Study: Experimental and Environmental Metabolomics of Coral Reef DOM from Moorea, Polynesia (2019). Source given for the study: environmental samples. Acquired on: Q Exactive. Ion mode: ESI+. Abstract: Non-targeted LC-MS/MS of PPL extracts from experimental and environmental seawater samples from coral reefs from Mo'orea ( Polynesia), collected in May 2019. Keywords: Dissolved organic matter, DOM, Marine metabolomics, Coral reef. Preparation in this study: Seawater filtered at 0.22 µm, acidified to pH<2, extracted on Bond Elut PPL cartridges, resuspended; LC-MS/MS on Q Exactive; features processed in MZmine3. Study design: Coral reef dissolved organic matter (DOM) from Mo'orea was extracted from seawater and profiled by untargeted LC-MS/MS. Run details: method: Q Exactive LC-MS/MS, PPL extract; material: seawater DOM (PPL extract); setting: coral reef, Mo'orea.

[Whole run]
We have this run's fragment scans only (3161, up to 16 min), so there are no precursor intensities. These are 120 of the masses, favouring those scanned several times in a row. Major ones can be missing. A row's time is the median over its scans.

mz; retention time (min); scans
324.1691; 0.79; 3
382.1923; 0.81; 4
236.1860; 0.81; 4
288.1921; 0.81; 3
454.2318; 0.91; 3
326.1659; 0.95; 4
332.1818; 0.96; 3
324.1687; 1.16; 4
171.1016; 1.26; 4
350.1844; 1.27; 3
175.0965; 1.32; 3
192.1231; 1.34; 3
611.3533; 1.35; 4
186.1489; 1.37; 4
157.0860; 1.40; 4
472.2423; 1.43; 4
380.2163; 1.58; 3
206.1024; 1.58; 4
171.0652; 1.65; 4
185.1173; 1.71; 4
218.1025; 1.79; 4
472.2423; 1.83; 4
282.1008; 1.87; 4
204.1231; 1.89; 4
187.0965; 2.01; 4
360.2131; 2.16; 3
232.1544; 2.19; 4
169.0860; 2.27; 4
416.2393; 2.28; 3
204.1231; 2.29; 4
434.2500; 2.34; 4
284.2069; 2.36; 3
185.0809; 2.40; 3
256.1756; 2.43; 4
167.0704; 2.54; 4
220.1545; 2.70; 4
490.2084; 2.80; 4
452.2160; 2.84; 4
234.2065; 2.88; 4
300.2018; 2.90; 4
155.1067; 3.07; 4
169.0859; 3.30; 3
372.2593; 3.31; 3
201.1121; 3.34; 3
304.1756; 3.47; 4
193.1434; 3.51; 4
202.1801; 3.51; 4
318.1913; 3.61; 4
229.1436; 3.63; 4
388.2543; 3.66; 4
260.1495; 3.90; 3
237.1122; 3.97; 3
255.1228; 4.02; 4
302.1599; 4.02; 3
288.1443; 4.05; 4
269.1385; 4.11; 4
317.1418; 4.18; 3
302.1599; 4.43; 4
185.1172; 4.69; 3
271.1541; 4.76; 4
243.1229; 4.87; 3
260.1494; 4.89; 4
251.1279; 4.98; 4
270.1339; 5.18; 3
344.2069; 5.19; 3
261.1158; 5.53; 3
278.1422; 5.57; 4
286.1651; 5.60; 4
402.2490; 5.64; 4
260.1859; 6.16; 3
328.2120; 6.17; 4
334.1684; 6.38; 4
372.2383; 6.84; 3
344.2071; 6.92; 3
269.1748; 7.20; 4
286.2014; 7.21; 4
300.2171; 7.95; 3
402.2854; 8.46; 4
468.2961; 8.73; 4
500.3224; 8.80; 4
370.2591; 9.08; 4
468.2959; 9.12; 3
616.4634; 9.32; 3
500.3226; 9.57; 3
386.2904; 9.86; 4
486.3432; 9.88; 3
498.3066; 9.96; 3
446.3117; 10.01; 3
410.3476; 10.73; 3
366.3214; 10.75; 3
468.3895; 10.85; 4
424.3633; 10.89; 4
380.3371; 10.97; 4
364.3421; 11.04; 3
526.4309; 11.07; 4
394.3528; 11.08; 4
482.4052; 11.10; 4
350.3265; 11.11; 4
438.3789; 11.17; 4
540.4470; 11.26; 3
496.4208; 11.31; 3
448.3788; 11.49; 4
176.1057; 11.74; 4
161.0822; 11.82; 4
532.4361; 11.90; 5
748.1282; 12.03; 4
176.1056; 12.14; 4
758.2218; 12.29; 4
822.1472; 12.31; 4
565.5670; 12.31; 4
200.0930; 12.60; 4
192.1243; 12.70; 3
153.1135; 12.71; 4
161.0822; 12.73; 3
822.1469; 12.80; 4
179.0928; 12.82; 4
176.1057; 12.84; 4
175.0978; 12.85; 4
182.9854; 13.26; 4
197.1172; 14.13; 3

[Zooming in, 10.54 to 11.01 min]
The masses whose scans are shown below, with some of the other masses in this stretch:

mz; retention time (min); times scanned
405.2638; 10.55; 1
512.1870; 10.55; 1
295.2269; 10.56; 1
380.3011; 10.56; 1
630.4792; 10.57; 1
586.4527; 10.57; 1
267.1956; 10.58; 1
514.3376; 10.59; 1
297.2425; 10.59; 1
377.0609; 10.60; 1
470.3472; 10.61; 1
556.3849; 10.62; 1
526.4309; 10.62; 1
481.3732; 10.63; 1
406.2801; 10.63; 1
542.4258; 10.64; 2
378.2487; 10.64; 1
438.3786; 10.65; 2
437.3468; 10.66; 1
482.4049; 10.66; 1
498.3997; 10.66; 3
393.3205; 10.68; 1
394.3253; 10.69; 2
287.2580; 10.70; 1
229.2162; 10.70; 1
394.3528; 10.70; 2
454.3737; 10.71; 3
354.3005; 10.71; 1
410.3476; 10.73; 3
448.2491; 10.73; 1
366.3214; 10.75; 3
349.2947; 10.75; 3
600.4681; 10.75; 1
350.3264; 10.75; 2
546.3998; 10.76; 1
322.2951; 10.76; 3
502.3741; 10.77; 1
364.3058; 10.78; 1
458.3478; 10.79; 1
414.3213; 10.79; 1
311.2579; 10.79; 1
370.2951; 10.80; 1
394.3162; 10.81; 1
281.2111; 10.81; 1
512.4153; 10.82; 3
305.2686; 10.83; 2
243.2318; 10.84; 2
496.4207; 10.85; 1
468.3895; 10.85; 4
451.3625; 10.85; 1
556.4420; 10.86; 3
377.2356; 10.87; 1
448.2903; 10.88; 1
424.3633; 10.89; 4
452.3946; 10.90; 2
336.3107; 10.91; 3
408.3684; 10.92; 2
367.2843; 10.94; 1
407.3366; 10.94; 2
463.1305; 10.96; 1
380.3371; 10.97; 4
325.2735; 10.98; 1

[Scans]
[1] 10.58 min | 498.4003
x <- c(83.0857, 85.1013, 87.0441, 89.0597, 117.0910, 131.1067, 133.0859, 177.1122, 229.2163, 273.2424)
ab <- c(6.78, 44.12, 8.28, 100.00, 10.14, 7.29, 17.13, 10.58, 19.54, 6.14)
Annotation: [M+NH4]+ of C25H52O8; a weak lead is CCCCCCCCCCCOCCOCCOCCOCCOCCOCCOCCO or something close to it. (p = 0.51).
Peaks: 83.0857 C6H11+ | 85.1013 C6H13+ | 87.0441 C4H7O2+ | 89.0597 C4H9O2+ | 117.0910 C6H13O2+ | 131.1067 C7H15O2+ | 177.1122 C8H17O4+ | 229.2163 C14H29O2+ | 273.2424 C16H33O3+

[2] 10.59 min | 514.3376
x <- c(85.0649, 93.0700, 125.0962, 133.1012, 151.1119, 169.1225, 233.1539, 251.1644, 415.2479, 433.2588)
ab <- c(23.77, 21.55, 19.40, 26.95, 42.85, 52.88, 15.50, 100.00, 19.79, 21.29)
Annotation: Ion C27H48NO8+, likely [M+NH4]+ of C27H44O8; structure open. (p = 0.97).
Peaks: 85.0649 C5H9O+ | 93.0700 C7H9+ | 125.0962 C8H13O+ | 151.1119 C10H15O+ | 169.1225 C10H17O2+ | 233.1539 C15H21O2+ | 251.1644 C15H23O3+ | 415.2479 C25H35O5+ | 433.2588 C25H37O6+

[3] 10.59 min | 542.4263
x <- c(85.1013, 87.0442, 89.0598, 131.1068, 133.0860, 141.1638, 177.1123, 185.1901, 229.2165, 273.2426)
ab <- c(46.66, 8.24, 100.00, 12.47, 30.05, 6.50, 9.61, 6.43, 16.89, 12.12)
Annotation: [M+NH4]+ of C27H56O9; a weak lead is CCCCCCCCCCCOCCOCCOCCOCCOCCOCCOCCOCCO or something close to it. (p = 0.50).
Peaks: 85.1013 C6H13+ | 87.0442 C4H7O2+ | 89.0598 C4H9O2+ | 131.1068 C7H15O2+ | 141.1638 C10H21+ | 177.1123 C8H17O4+ | 185.1901 C12H25O+ | 229.2165 C14H29O2+ | 273.2426 C16H33O3+

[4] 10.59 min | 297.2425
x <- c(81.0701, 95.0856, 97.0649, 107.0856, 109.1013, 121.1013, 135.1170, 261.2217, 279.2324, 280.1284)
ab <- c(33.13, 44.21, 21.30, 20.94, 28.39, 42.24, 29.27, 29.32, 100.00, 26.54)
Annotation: Composition C18H33O3+; not identified further. (p = 1.00).
Peaks: 81.0701 C6H9+ | 95.0856 C7H11+ | 97.0649 C6H9O+ | 107.0856 C8H11+ loss of C10H22O3 | 109.1013 C8H13+ loss of C10H20O3 | 135.1170 C10H15+ loss of C8H18O3 | 261.2217 C18H29O+ loss of 2 H2O | 279.2324 C18H31O2+ loss of H2O

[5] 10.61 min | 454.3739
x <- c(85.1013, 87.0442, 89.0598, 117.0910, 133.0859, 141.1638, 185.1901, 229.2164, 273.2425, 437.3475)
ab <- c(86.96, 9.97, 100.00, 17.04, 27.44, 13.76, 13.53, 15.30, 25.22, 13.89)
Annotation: [M+NH4]+ of C23H48O7; a weak lead is CCCCCCCCCCCOCCOCCOCCOCCOCCOCCO or something close to it. (p = 0.51).
Peaks: 85.1013 C6H13+ | 87.0442 C4H7O2+ | 89.0598 C4H9O2+ | 117.0910 C6H13O2+ | 141.1638 C10H21+ | 185.1901 C12H25O+ | 229.2164 C14H29O2+ | 437.3475 C23H49O7+ loss of NH3

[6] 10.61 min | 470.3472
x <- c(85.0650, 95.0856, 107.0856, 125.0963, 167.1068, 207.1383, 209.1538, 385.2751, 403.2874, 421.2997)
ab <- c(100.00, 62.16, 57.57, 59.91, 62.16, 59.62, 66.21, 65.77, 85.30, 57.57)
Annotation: Ion C26H48NO6+, likely [M+NH4]+ of C26H44O6; structure open. (p = 0.93).
Peaks: 85.0650 C5H9O+ | 95.0856 C7H11+ | 107.0856 C8H11+ | 125.0963 C8H13O+ | 167.1068 C10H15O2+ | 207.1383 C13H19O2+ | 209.1538 C13H21O2+ | 385.2751 C25H37O3+

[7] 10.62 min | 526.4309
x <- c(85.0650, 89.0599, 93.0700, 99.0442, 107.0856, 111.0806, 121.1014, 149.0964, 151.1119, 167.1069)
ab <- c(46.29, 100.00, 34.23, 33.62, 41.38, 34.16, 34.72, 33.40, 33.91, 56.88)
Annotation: Ion C27H60NO8+, likely [M+NH4]+ of C27H56O8; structure open. This scan alone may not settle the call. (p = 0.79).
Peaks: 85.0650 C5H9O+ | 93.0700 C7H9+ | 99.0442 C5H7O2+ | 107.0856 C8H11+ | 111.0806 C7H11O+ | 151.1119 C10H15O+ | 167.1069 C10H15O2+

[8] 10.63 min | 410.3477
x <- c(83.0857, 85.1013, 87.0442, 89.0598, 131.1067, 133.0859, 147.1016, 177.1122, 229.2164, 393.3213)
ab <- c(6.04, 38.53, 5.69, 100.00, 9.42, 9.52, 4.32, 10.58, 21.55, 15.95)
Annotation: [M+NH4]+ of C21H44O6; a weak lead is 2-[2-[2-[2-(2-undecoxyethoxy)ethoxy]ethoxy]ethoxy]ethanol, CCCCCCCCCCCOCCOCCOCCOCCOCCO or something close to it. (p = 0.51).
Peaks: 83.0857 C6H11+ | 85.1013 C6H13+ | 87.0442 C4H7O2+ | 131.1067 C7H15O2+ | 147.1016 C7H15O3+ | 393.3213 C21H45O6+ loss of NH3

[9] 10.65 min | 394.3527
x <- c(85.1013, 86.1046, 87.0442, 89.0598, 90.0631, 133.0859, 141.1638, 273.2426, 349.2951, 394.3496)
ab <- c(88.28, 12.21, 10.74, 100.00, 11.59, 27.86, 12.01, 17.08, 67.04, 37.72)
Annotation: Ion C21H48NO5+, likely [M+NH4]+ of C21H44O5; structure open. This scan alone may not settle the call. (p = 0.84).
Peaks: 85.1013 C6H13+ | 87.0442 C4H7O2+ | 141.1638 C10H21+ | 349.2951 C19H41O5+ loss of C2H7N | 394.3496 precursor

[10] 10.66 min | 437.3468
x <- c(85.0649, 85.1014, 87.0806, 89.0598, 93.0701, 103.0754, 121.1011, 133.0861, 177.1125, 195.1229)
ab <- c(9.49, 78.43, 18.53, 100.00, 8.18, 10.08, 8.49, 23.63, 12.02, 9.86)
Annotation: Elutes with scan 5, and the two masses fit one molecule, C23H48O7, as [M+NH4]+ there and [M+H]+ here. [M+H]+ of C23H48O7; a weak lead is CCCCCCCCCCCOCCOCCOCCOCCOCCOCCO or something close to it. (p = 0.52).
Peaks: 85.0649 C5H9O+ | 85.1014 C6H13+ | 87.0806 C5H11O+ | 89.0598 C4H9O2+ | 93.0701 C7H9+ | 103.0754 C5H11O2+ | 177.1125 C8H17O4+ | 195.1229 C8H19O5+

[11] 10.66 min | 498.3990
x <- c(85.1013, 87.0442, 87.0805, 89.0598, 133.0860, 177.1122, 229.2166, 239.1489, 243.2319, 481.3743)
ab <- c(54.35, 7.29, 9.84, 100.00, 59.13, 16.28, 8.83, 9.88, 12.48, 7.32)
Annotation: [M+NH4]+ of C25H52O8; a weak lead is CCCCCCCCCCCOCCOCCOCCOCCOCCOCCOCCO or something close to it. (p = 0.51).
Peaks: 85.1013 C6H13+ | 87.0442 C4H7O2+ | 87.0805 C5H11O+ | 89.0598 C4H9O2+ | 177.1122 C8H17O4+ | 229.2166 C14H29O2+ | 239.1489 C10H23O6+ | 243.2319 C15H31O2+ | 481.3743 C25H53O8+ loss of NH3

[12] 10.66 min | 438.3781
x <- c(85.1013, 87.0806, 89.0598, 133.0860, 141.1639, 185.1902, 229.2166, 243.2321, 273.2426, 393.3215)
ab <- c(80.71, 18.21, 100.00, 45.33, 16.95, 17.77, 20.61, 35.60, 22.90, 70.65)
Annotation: Ion C23H52NO6+, likely [M+NH4]+ of C23H48O6; structure open. (p = 0.97).
Peaks: 85.1013 C6H13+ | 87.0806 C5H11O+ | 141.1639 C10H21+ | 185.1902 C12H25O+ | 229.2166 C14H29O2+ | 393.3215 C21H45O6+ loss of C2H7N

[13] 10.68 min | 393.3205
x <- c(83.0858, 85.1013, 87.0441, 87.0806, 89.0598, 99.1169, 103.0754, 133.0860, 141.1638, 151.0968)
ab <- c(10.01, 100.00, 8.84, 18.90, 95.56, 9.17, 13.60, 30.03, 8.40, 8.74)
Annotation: Elutes with scan 8, and together they fit one molecule, C21H44O6, as [M+NH4]+ there and [M+H]+ here. So this ion is probably C21H45O6+.
Peaks: 83.0858 C6H11+ | 85.1013 C6H13+ | 87.0441 C4H7O2+ | 87.0806 C5H11O+ | 99.1169 C7H15+ | 103.0754 C5H11O2+ | 141.1638 C10H21+ | 151.0968 C6H15O4+

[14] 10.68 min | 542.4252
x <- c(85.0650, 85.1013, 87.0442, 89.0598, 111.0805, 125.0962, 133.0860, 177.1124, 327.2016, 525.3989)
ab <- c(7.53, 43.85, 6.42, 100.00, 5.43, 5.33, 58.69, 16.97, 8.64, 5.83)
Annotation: Ion C27H60NO9+, likely [M+NH4]+ of C27H56O9; structure open. (p = 0.96).
Ranked candidates for C27H56O9 [M+NH4]+: CCCCCCCCCCCOCCOCCOCCOCCOCCOCCOCCOCCO, p=0.52 | other, p=0.48
Peaks: 85.0650 C5H9O+ | 85.1013 C6H13+ | 87.0442 C4H7O2+ | 89.0598 C4H9O2+ | 111.0805 C7H11O+ | 125.0962 C8H13O+ | 177.1124 C8H17O4+ | 327.2016 C14H31O8+ | 525.3989 C27H57O9+ loss of NH3

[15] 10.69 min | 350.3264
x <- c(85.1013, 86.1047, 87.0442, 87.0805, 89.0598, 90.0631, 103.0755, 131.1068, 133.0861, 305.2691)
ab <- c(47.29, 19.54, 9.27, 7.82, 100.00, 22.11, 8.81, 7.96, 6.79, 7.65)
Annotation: Ion C19H44NO4+, likely [M+NH4]+ of C19H40O4; structure open. (p = 0.89).
Peaks: 85.1013 C6H13+ | 87.0442 C4H7O2+ | 87.0805 C5H11O+ | 103.0755 C5H11O2+ | 131.1068 C7H15O2+ | 305.2691 C17H37O4+ loss of C2H7N

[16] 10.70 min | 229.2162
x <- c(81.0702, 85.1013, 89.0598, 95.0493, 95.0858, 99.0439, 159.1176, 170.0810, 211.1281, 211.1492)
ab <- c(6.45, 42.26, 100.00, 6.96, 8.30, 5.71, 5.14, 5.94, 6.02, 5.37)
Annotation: Ion C14H29O2+, likely [M+H]+ of C14H28O2; structure open. (p = 0.96).
Ranked candidates for C14H28O2 [M+H]+: Decyl butyrate, CCCCCCCCCCOC(=O)CCC, p=0.09 | Decyl isobutyrate, CCCCCCCCCCOC(=O)C(C)C, p=0.07 | other, p=0.84
Peaks: 81.0702 C6H9+ | 85.1013 C6H13+ loss of C8H16O2 | 95.0858 C7H11+

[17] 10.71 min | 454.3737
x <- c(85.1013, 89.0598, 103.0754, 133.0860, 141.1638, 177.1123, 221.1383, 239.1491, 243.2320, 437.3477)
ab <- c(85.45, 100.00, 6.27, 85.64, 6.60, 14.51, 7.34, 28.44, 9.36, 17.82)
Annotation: Ion C23H52NO7+, likely [M+NH4]+ of C23H48O7; structure open. (p = 0.98). Likely class: Organooxygen compounds.
Ranked candidates for C23H48O7 [M+NH4]+: CCCCCCCCCCCOCCOCCOCCOCCOCCOCCO, p=0.10 | CCCCCCCCCCOCC(C)OCCOCCOCCOCCOCCO (in silico), p=0.10 | other, p=0.80
Peaks: 85.1013 C6H13+ | 89.0598 C4H9O2+ | 103.0754 C5H11O2+ | 141.1638 C10H21+ | 177.1123 C8H17O4+ | 221.1383 C10H21O5+ | 239.1491 C10H23O6+ | 243.2320 C15H31O2+ | 437.3477 C23H49O7+ loss of NH3

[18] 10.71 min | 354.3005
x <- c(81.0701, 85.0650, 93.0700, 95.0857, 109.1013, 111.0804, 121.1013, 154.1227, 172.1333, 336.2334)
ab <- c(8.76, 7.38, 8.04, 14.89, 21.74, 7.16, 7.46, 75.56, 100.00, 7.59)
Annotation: Composition C21H40NO3+; not identified further. (p = 1.00).
Peaks: 81.0701 C6H9+ | 85.0650 C5H9O+ | 93.0700 C7H9+ | 95.0857 C7H11+ | 109.1013 C8H13+ | 111.0804 C7H11O+ | 154.1227 C9H16NO+ | 172.1333 C9H18NO2+ loss of C12H22O

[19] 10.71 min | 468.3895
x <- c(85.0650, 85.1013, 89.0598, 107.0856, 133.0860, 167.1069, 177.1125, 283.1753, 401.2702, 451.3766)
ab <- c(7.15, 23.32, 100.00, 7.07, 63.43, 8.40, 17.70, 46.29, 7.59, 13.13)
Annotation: Ion C24H54NO7+, likely [M+NH4]+ of C24H50O7; structure open. (p = 0.78).
Ranked candidates for C24H50O7 [M+NH4]+: Hexaethylene glycol monododecyl ether, CCCCCCCCCCCCOCCOCCOCCOCCOCCOCCO, p=0.38 | CCCCCCCCCCC(C)OCCOCCOCCOCCOCCOCCO (in silico), p=0.05 | other, p=0.57
Peaks: 85.0650 C5H9O+ | 85.1013 C6H13+ | 107.0856 C8H11+ | 167.1069 C10H15O2+ | 283.1753 C12H27O7+ loss of C12H27N

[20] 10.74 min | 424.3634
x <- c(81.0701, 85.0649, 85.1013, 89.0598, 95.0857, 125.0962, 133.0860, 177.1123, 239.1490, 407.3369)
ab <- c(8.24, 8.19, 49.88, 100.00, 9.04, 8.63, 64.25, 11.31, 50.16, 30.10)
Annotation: Likely Laureth-5, CCCCCCCCCCCCOCCOCCOCCOCCOCCO or a close isomer (C22H46O6, [M+NH4]+). (p = 0.77).
Peaks: 81.0701 C6H9+ | 85.0649 C5H9O+ | 85.1013 C6H13+ | 95.0857 C7H11+ | 125.0962 C8H13O+ | 239.1490 C10H23O6+ loss of C12H27N | 407.3369 C22H47O6+ loss of NH3

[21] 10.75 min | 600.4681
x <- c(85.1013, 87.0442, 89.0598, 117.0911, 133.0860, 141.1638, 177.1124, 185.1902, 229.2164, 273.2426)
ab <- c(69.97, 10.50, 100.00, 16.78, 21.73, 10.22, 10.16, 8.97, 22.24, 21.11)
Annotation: Ion C30H66NO10+, likely [M+NH4]+ of C30H62O10; structure open. (p = 0.94).
Ranked candidates for C30H62O10 [M+NH4]+: CCCCCCCCCCOCC(C)OCC(C)OCCOCCOCCOCCOCCOCCOCCO, p=0.51 | Polidocanol, CCCCCCCCCCCCOCCOCCOCCOCCOCCOCCOCCOCCOCCO, p=0.03 | other, p=0.46
Peaks: 85.1013 C6H13+ | 87.0442 C4H7O2+ | 89.0598 C4H9O2+ | 117.0911 C6H13O2+ | 141.1638 C10H21+ | 177.1124 C8H17O4+ | 185.1902 C12H25O+ | 229.2164 C14H29O2+ | 273.2426 C16H33O3+

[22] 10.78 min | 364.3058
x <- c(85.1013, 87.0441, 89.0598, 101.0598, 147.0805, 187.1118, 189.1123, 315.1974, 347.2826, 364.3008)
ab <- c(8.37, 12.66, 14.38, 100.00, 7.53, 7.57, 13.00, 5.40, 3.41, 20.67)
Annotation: Ion C19H42NO5+, likely [M+NH4]+ of C19H38O5; structure open. (p = 0.94).
Peaks: 85.1013 C6H13+ | 87.0441 C4H7O2+ | 101.0598 C5H9O2+ | 147.0805 C10H11O+ | 189.1123 C9H17O4+

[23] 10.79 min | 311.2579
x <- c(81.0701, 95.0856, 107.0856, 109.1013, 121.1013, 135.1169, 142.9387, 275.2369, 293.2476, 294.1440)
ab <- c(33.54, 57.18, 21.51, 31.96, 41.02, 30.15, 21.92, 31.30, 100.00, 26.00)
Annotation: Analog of FA 20:2; mass difference +1.9793, +O -CH2. Ion C19H35O3+, neutral C19H34O3. The scaffold is a hypothesis.
Peaks: 81.0701 C6H9+ | 95.0856 C7H11+ | 107.0856 C8H11+ | 109.1013 C8H13+ | 135.1169 C10H15+ loss of C9H20O3 | 275.2369 C19H31O+ loss of 2 H2O | 293.2476 C19H33O2+ loss of H2O

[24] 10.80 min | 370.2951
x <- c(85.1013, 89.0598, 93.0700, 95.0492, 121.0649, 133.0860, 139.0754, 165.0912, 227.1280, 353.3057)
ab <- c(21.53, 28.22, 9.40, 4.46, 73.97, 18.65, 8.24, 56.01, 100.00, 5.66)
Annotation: Ion C21H40NO4+, likely [M+NH4]+ of C21H36O4; structure open. (p = 0.99). Likely class: Phenol ethers.
Ranked candidates for C21H36O4 [M+NH4]+: CCCCCCC(C)(C)c1ccc(OCCOCCOCCO)cc1, p=0.29 | other, p=0.71
Peaks: 85.1013 C6H13+ | 93.0700 C7H9+ | 95.0492 C6H7O+ | 121.0649 C8H9O+ | 139.0754 C8H11O2+ | 165.0912 C10H13O2+ | 227.1280 C12H19O4+ loss of C9H21N

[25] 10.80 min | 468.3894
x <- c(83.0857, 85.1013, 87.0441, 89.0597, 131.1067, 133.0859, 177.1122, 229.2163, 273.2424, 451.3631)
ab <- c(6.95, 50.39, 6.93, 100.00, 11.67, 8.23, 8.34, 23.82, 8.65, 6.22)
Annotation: Ion C24H54NO7+, likely [M+NH4]+ of C24H50O7; structure open. (p = 0.99).
Peaks: 83.0857 C6H11+ | 85.1013 C6H13+ | 87.0441 C4H7O2+ | 131.1067 C7H15O2+ | 229.2163 C14H29O2+ | 451.3631 C24H51O7+ loss of NH3

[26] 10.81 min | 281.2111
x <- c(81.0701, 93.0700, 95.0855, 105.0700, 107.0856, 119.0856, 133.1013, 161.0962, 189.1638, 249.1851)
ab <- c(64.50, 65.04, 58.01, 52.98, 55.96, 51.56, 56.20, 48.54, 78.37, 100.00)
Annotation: Composition C17H29O3+; not identified further. (p = 1.00).
Peaks: 81.0701 C6H9+ | 93.0700 C7H9+ loss of C10H20O3 | 95.0855 C7H11+ loss of C10H18O3 | 105.0700 C8H9+ loss of C9H20O3 | 107.0856 C8H11+ loss of C9H18O3 | 119.0856 C9H11+ loss of C8H18O3 | 189.1638 C14H21+ loss of C3H8O3 | 249.1851 C16H25O2+ loss of CH4O

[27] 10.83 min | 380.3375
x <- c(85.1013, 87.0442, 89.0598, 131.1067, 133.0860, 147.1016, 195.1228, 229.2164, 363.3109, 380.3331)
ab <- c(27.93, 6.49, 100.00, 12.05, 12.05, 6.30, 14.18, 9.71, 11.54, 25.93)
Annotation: [M+NH4]+ of C20H42O5: 3,6,9,12-Tetraoxatetracosan-1-ol, CCCCCCCCCCCCOCCOCCOCCOCCO, or an isomer much like it. (p = 0.91).
Ranked candidates for C20H42O5 [M+NH4]+: 3,6,9,12-Tetraoxatetracosan-1-ol, CCCCCCCCCCCCOCCOCCOCCOCCO, p=0.32 | CCCCCCCCCCOCCOCCOCC(C)OCC(C)O (in silico), p=0.07 | other, p=0.61
Peaks: 85.1013 C6H13+ | 87.0442 C4H7O2+ | 131.1067 C7H15O2+ | 147.1016 C7H15O3+ | 195.1228 C8H19O5+ loss of C12H27N | 363.3109 C20H43O5+ loss of NH3 | 380.3331 precursor

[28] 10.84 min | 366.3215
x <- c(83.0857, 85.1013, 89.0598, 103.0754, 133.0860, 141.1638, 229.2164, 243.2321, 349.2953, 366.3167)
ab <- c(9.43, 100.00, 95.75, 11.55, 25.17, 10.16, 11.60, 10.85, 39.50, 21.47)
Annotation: Ion C19H44NO5+, likely [M+NH4]+ of C19H40O5; structure open. (p = 0.99). Likely class: Organooxygen compounds.
Peaks: 83.0857 C6H11+ | 85.1013 C6H13+ | 103.0754 C5H11O2+ | 141.1638 C10H21+ | 349.2953 C19H41O5+ loss of NH3

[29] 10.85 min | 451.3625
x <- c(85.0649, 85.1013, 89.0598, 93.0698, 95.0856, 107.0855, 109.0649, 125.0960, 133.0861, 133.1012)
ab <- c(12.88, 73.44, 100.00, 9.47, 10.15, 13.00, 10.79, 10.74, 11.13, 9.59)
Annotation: Comes out with scan 19, and the two masses fit one molecule, C24H50O7, as [M+NH4]+ there and [M+H]+ here. The ion is then C24H51O7+.
Peaks: 85.0649 C5H9O+ | 85.1013 C6H13+ | 93.0698 C7H9+ | 95.0856 C7H11+ | 107.0855 C8H11+ | 109.0649 C7H9O+ | 125.0960 C8H13O+

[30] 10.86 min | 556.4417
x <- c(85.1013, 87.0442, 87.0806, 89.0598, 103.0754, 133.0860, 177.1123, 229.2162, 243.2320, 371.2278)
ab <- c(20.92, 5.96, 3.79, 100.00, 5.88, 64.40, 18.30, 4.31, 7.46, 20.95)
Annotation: [M+NH4]+ of C28H58O9; a weak lead is Octaethylene glycol monododecyl ether, CCCCCCCCCCCCOCCOCCOCCOCCOCCOCCOCCOCCO or something close to it. (p = 0.55).
Peaks: 85.1013 C6H13+ | 87.0442 C4H7O2+ | 89.0598 C4H9O2+ | 103.0754 C5H11O2+ | 177.1123 C8H17O4+ | 229.2162 C14H29O2+ | 243.2320 C15H31O2+ | 371.2278 C16H35O9+ loss of C12H27N

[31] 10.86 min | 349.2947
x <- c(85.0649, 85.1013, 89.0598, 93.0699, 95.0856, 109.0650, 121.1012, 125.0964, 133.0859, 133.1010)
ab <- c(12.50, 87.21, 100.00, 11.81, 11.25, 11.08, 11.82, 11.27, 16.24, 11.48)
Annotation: Appears at about the same time as scan 28, and together they fit one molecule, C19H40O5, as [M+NH4]+ there and [M+H]+ here. The ion is then C19H41O5+.
Ranked candidates for C19H40O5 [M+H]+: 2-[2-[2-(2-undecoxyethoxy)ethoxy]ethoxy]ethanol, CCCCCCCCCCCOCCOCCOCCOCCO, p=0.11 | other, p=0.89
Peaks: 85.0649 C5H9O+ | 85.1013 C6H13+ | 93.0699 C7H9+ | 95.0856 C7H11+ | 109.0650 C7H9O+ | 125.0964 C8H13O+

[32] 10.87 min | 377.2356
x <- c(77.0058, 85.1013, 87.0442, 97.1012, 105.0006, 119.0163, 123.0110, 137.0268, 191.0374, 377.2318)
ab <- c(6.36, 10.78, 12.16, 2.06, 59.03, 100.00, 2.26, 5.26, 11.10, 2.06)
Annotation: Ion C19H37O5S+, likely [M+H]+ of C19H36O5S; structure open. (p = 0.92).
Peaks: 77.0058 C2H5OS+ | 85.1013 C6H13+ | 87.0442 C4H7O2+ | 105.0006 C3H5O2S+ | 119.0163 C4H7O2S+ | 137.0268 C4H9O3S+ | 191.0374 C7H11O4S+ loss of C12H26O | 377.2318 precursor

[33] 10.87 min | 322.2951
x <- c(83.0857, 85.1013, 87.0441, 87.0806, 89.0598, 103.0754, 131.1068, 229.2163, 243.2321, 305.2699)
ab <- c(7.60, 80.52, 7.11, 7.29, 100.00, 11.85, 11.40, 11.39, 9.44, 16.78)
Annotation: Ion C17H40NO4+, likely [M+NH4]+ of C17H36O4; structure open. (p = 0.98).
Ranked candidates for C17H36O4 [M+NH4]+: CCCCCCCCCCOCCOCCOCC(C)O (in silico), p=0.16 | other, p=0.84
Peaks: 83.0857 C6H11+ | 85.1013 C6H13+ | 87.0441 C4H7O2+ | 87.0806 C5H11O+ | 103.0754 C5H11O2+ | 131.1068 C7H15O2+ | 229.2163 C14H29O2+ | 243.2321 C15H31O2+ | 305.2699 C17H37O4+ loss of NH3

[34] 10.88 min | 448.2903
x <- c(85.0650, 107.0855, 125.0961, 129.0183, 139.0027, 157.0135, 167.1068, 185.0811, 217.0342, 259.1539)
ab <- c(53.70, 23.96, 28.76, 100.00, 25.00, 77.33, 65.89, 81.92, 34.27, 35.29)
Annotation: Ion C22H42NO8+, likely [M+NH4]+ of C22H38O8; structure open. (p = 0.81).
Peaks: 85.0650 C5H9O+ | 107.0855 C8H11+ | 125.0961 C8H13O+ | 129.0183 C5H5O4+ | 157.0135 C6H5O5+ | 167.1068 C10H15O2+ | 185.0811 C9H13O4+ | 217.0342 C8H9O7+ | 259.1539 C13H23O5+ loss of C9H19NO3

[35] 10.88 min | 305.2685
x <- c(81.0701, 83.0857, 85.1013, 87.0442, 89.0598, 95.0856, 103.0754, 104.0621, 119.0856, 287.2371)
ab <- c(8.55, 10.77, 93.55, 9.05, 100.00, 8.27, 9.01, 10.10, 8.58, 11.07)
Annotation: Appears at about the same time as scan 33, and the two masses fit one molecule, C17H36O4, as [M+NH4]+ there and [M+H]+ here. So this ion is probably C17H37O4+.
Peaks: 81.0701 C6H9+ | 83.0857 C6H11+ | 85.1013 C6H13+ | 87.0442 C4H7O2+ | 95.0856 C7H11+ | 103.0754 C5H11O2+ | 119.0856 C9H11+

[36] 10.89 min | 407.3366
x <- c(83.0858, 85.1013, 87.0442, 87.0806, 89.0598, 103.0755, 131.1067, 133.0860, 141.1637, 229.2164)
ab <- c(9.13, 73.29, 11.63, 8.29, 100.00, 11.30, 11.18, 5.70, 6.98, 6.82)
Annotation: Appears at about the same time as scan 20, and together they fit one molecule, C22H46O6, as [M+NH4]+ there and [M+H]+ here. [M+H]+ of C22H46O6; a weak lead is Laureth-5, CCCCCCCCCCCCOCCOCCOCCOCCOCCO or something close to it. (p = 0.50).
Peaks: 83.0858 C6H11+ | 85.1013 C6H13+ | 87.0442 C4H7O2+ | 87.0806 C5H11O+ | 103.0755 C5H11O2+ | 131.1067 C7H15O2+ | 141.1637 C10H21+ | 229.2164 C14H29O2+ loss of C8H18O4

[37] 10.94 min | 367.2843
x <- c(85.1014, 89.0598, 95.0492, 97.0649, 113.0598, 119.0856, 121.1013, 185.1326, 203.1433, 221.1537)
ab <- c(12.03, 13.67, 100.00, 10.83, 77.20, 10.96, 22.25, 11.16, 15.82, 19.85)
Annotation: Composition C22H39O4+; not identified further. (p = 0.95).
Peaks: 85.1014 C6H13+ | 95.0492 C6H7O+ | 97.0649 C6H9O+ | 113.0598 C6H9O2+ | 119.0856 C9H11+ | 185.1326 C14H17+ | 221.1537 C14H21O2+ loss of C8H18O2

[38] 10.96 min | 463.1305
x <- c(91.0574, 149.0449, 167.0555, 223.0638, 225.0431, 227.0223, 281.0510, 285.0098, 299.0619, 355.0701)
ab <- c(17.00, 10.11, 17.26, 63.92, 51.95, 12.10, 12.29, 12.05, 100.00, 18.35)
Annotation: Level 2: C23H25F3N2O5S | [M+H-2H2O]+ | O=S(=O)(c1cccc2c1CC(C(=O)O)C2)N1C(C)CN(c2ccc(OC(F)(F)F)cc2)CC1C.
Peaks: 91.0574 C4H11S+ | 299.0619 C16H9F2N2O2+ loss of C7H13FOS

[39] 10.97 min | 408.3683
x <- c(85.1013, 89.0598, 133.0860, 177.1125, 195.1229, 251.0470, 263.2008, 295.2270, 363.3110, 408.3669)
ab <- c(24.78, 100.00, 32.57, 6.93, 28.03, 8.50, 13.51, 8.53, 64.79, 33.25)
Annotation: [M+NH4]+ of C22H46O5; a weak lead is 2-[2-[2-(2-tetradecoxyethoxy)ethoxy]ethoxy]ethanol, CCCCCCCCCCCCCCOCCOCCOCCOCCO or something close to it. (p = 0.57). Likely class: Organooxygen compounds.
Peaks: 85.1013 C6H13+ | 195.1229 C8H19O5+ | 363.3110 C20H43O5+ loss of C2H7N | 408.3669 precursor

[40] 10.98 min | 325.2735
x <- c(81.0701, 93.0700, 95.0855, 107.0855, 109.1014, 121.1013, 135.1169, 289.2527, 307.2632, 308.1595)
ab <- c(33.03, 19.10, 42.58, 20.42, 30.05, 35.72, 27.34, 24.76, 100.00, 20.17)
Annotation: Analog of FA 20:2; mass difference +15.9949, +O. So [M+H]+ of C20H36O3. The formula is firmer than the structure.
Peaks: 81.0701 C6H9+ | 93.0700 C7H9+ | 95.0855 C7H11+ | 107.0855 C8H11+ | 109.1014 C8H13+ | 135.1169 C10H15+ loss of C10H22O3 | 289.2527 C20H33O+ loss of 2 H2O | 307.2632 C20H35O2+ loss of H2O

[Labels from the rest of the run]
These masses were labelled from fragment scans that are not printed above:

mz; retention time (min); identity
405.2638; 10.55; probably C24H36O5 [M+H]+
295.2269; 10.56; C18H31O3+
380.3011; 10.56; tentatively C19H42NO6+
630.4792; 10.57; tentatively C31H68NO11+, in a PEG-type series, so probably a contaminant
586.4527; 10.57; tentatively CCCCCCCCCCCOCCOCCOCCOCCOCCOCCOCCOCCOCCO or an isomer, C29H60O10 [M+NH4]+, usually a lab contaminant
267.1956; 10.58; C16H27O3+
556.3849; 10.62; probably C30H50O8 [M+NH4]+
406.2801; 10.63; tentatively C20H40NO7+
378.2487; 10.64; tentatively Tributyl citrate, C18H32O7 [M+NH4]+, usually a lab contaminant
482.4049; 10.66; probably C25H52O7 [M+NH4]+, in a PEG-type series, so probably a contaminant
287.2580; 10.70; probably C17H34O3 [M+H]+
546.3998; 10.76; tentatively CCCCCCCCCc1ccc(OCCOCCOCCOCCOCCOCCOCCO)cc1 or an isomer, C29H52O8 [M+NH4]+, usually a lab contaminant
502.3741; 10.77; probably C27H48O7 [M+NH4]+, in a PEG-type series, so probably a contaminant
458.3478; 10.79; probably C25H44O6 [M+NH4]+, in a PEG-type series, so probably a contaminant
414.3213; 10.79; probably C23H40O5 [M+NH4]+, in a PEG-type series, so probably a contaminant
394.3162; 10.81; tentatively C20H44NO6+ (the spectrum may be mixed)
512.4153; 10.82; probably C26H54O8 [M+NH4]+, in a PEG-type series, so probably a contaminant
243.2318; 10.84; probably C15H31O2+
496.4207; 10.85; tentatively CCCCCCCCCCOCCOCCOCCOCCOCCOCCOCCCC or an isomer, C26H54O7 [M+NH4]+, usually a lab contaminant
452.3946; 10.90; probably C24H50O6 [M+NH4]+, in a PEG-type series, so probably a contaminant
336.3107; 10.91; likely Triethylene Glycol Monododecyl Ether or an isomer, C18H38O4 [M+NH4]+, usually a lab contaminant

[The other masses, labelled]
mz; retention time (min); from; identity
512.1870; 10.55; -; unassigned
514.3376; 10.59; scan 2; probably C27H44O8 [M+NH4]+
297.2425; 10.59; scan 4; C18H33O3+
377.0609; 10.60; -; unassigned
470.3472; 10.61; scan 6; probably C26H44O6 [M+NH4]+
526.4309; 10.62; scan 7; probably C27H56O8 [M+NH4]+, in a PEG-type series, so probably a contaminant
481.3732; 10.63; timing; probably [M+H]+ of the molecule that gives 498.3997 (tentatively CCCCCCCCCCCOCCOCCOCCOCCOCCOCCOCCO or an isomer), usually a lab contaminant
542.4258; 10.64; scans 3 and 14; tentatively CCCCCCCCCCCOCCOCCOCCOCCOCCOCCOCCOCCO or an isomer, C27H56O9 [M+NH4]+, usually a lab contaminant
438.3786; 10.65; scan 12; probably C23H48O6 [M+NH4]+, in a PEG-type series, so probably a contaminant
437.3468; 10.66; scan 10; tentatively CCCCCCCCCCCOCCOCCOCCOCCOCCOCCO or an isomer, C23H48O7 [M+H]+, usually a lab contaminant
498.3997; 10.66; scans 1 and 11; tentatively CCCCCCCCCCCOCCOCCOCCOCCOCCOCCOCCO or an isomer, C25H52O8 [M+NH4]+, usually a lab contaminant
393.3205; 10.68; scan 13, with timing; probably [M+H]+ of the molecule that gives 410.3476 (C21H44O6), usually a lab contaminant
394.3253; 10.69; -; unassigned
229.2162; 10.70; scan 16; probably C14H28O2 [M+H]+
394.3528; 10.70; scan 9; probably C21H44O5 [M+NH4]+, in a PEG-type series, so probably a contaminant
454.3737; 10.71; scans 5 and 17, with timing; probably [M+NH4]+ of the molecule that gives 437.3468 (tentatively CCCCCCCCCCCOCCOCCOCCOCCOCCOCCO or an isomer), usually a lab contaminant
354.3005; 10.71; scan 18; C21H40NO3+
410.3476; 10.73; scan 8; tentatively 2-[2-[2-[2-(2-undecoxyethoxy)ethoxy]ethoxy]ethoxy]ethanol or an isomer, C21H44O6 [M+NH4]+, usually a lab contaminant
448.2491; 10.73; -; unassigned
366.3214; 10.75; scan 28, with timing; probably [M+NH4]+ of the molecule that gives 349.2947 (C19H40O5), in a PEG-type series, so probably a contaminant
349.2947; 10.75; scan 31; probably C19H40O5 [M+H]+, in a PEG-type series, so probably a contaminant
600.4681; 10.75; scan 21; probably C30H62O10 [M+NH4]+, in a PEG-type series, so probably a contaminant
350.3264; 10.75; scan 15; probably C19H40O4 [M+NH4]+, in a PEG-type series, so probably a contaminant
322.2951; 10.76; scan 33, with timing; probably [M+NH4]+ of the molecule that gives 305.2686 (C17H36O4), in a PEG-type series, so probably a contaminant
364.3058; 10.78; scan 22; probably C19H38O5 [M+NH4]+
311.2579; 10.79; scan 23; C19H35O3+
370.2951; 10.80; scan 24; probably C21H36O4 [M+NH4]+, in a PEG-type series, so probably a contaminant
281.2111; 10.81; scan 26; C17H29O3+
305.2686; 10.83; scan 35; probably C17H36O4 [M+H]+, in a PEG-type series, so probably a contaminant
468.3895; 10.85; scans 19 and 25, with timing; probably [M+NH4]+ of the molecule that gives 451.3625 (C24H50O7)
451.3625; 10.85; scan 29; probably C24H50O7 [M+H]+
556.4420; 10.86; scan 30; tentatively Octaethylene glycol monododecyl ether or an isomer, C28H58O9 [M+NH4]+, usually a lab contaminant
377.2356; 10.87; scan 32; probably C19H36O5S [M+H]+
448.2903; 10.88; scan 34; probably C22H38O8 [M+NH4]+
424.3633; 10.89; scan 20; likely Laureth-5 or an isomer, C22H46O6 [M+NH4]+, usually a lab contaminant
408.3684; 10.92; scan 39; tentatively 2-[2-[2-(2-tetradecoxyethoxy)ethoxy]ethoxy]ethanol or an isomer, C22H46O5 [M+NH4]+, usually a lab contaminant
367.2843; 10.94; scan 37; C22H39O4+
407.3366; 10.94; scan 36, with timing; probably [M+H]+ of the molecule that gives 424.3633 (likely Laureth-5 or an isomer), usually a lab contaminant
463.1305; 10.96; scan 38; putatively CC1CN(c2ccc(OC(F)(F)F)cc2)CC(C)N1S(=O)(=O)c1cccc2c1CC(C(=O)O)C2, C23H25F3N2O5S [M+H-2H2O]+
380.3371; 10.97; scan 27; 3,6,9,12-Tetraoxatetracosan-1-ol or an isomer, C20H42O5 [M+NH4]+, usually a lab contaminant
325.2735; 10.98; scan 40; probably C20H36O3 [M+H]+

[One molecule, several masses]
- At 10.66 min, 2 masses probably come from one molecule, tentatively CCCCCCCCCCCOCCOCCOCCOCCOCCOCCO or an isomer (C23H48O7), usually a lab contaminant: 437.3468 [M+H]+ and 454.3737 [M+NH4]+.
- At 10.66 min, 2 masses probably come from one molecule, tentatively CCCCCCCCCCCOCCOCCOCCOCCOCCOCCOCCO or an isomer (C25H52O8), usually a lab contaminant: 498.3997 [M+NH4]+ and 481.3732 [M+H]+.
- At 10.73 min, 2 masses probably come from one molecule, tentatively 2-[2-[2-[2-(2-undecoxyethoxy)ethoxy]ethoxy]ethoxy]ethanol or an isomer (C21H44O6), usually a lab contaminant: 410.3476 [M+NH4]+ and 393.3205 [M+H]+.
- At 10.75 min, 2 masses probably come from one molecule, C19H40O5, in a PEG-type series, so probably a contaminant: 349.2947 [M+H]+ and 366.3214 [M+NH4]+.
- At 10.83 min, 2 masses probably come from one molecule, C17H36O4, in a PEG-type series, so probably a contaminant: 305.2686 [M+H]+ and 322.2951 [M+NH4]+.
- At 10.85 min, 2 masses probably come from one molecule, C24H50O7: 451.3625 [M+H]+ and 468.3895 [M+NH4]+.
- At 10.89 min, 2 masses probably come from one molecule, likely Laureth-5 or an isomer (C22H46O6), usually a lab contaminant: 424.3633 [M+NH4]+ and 407.3366 [M+H]+.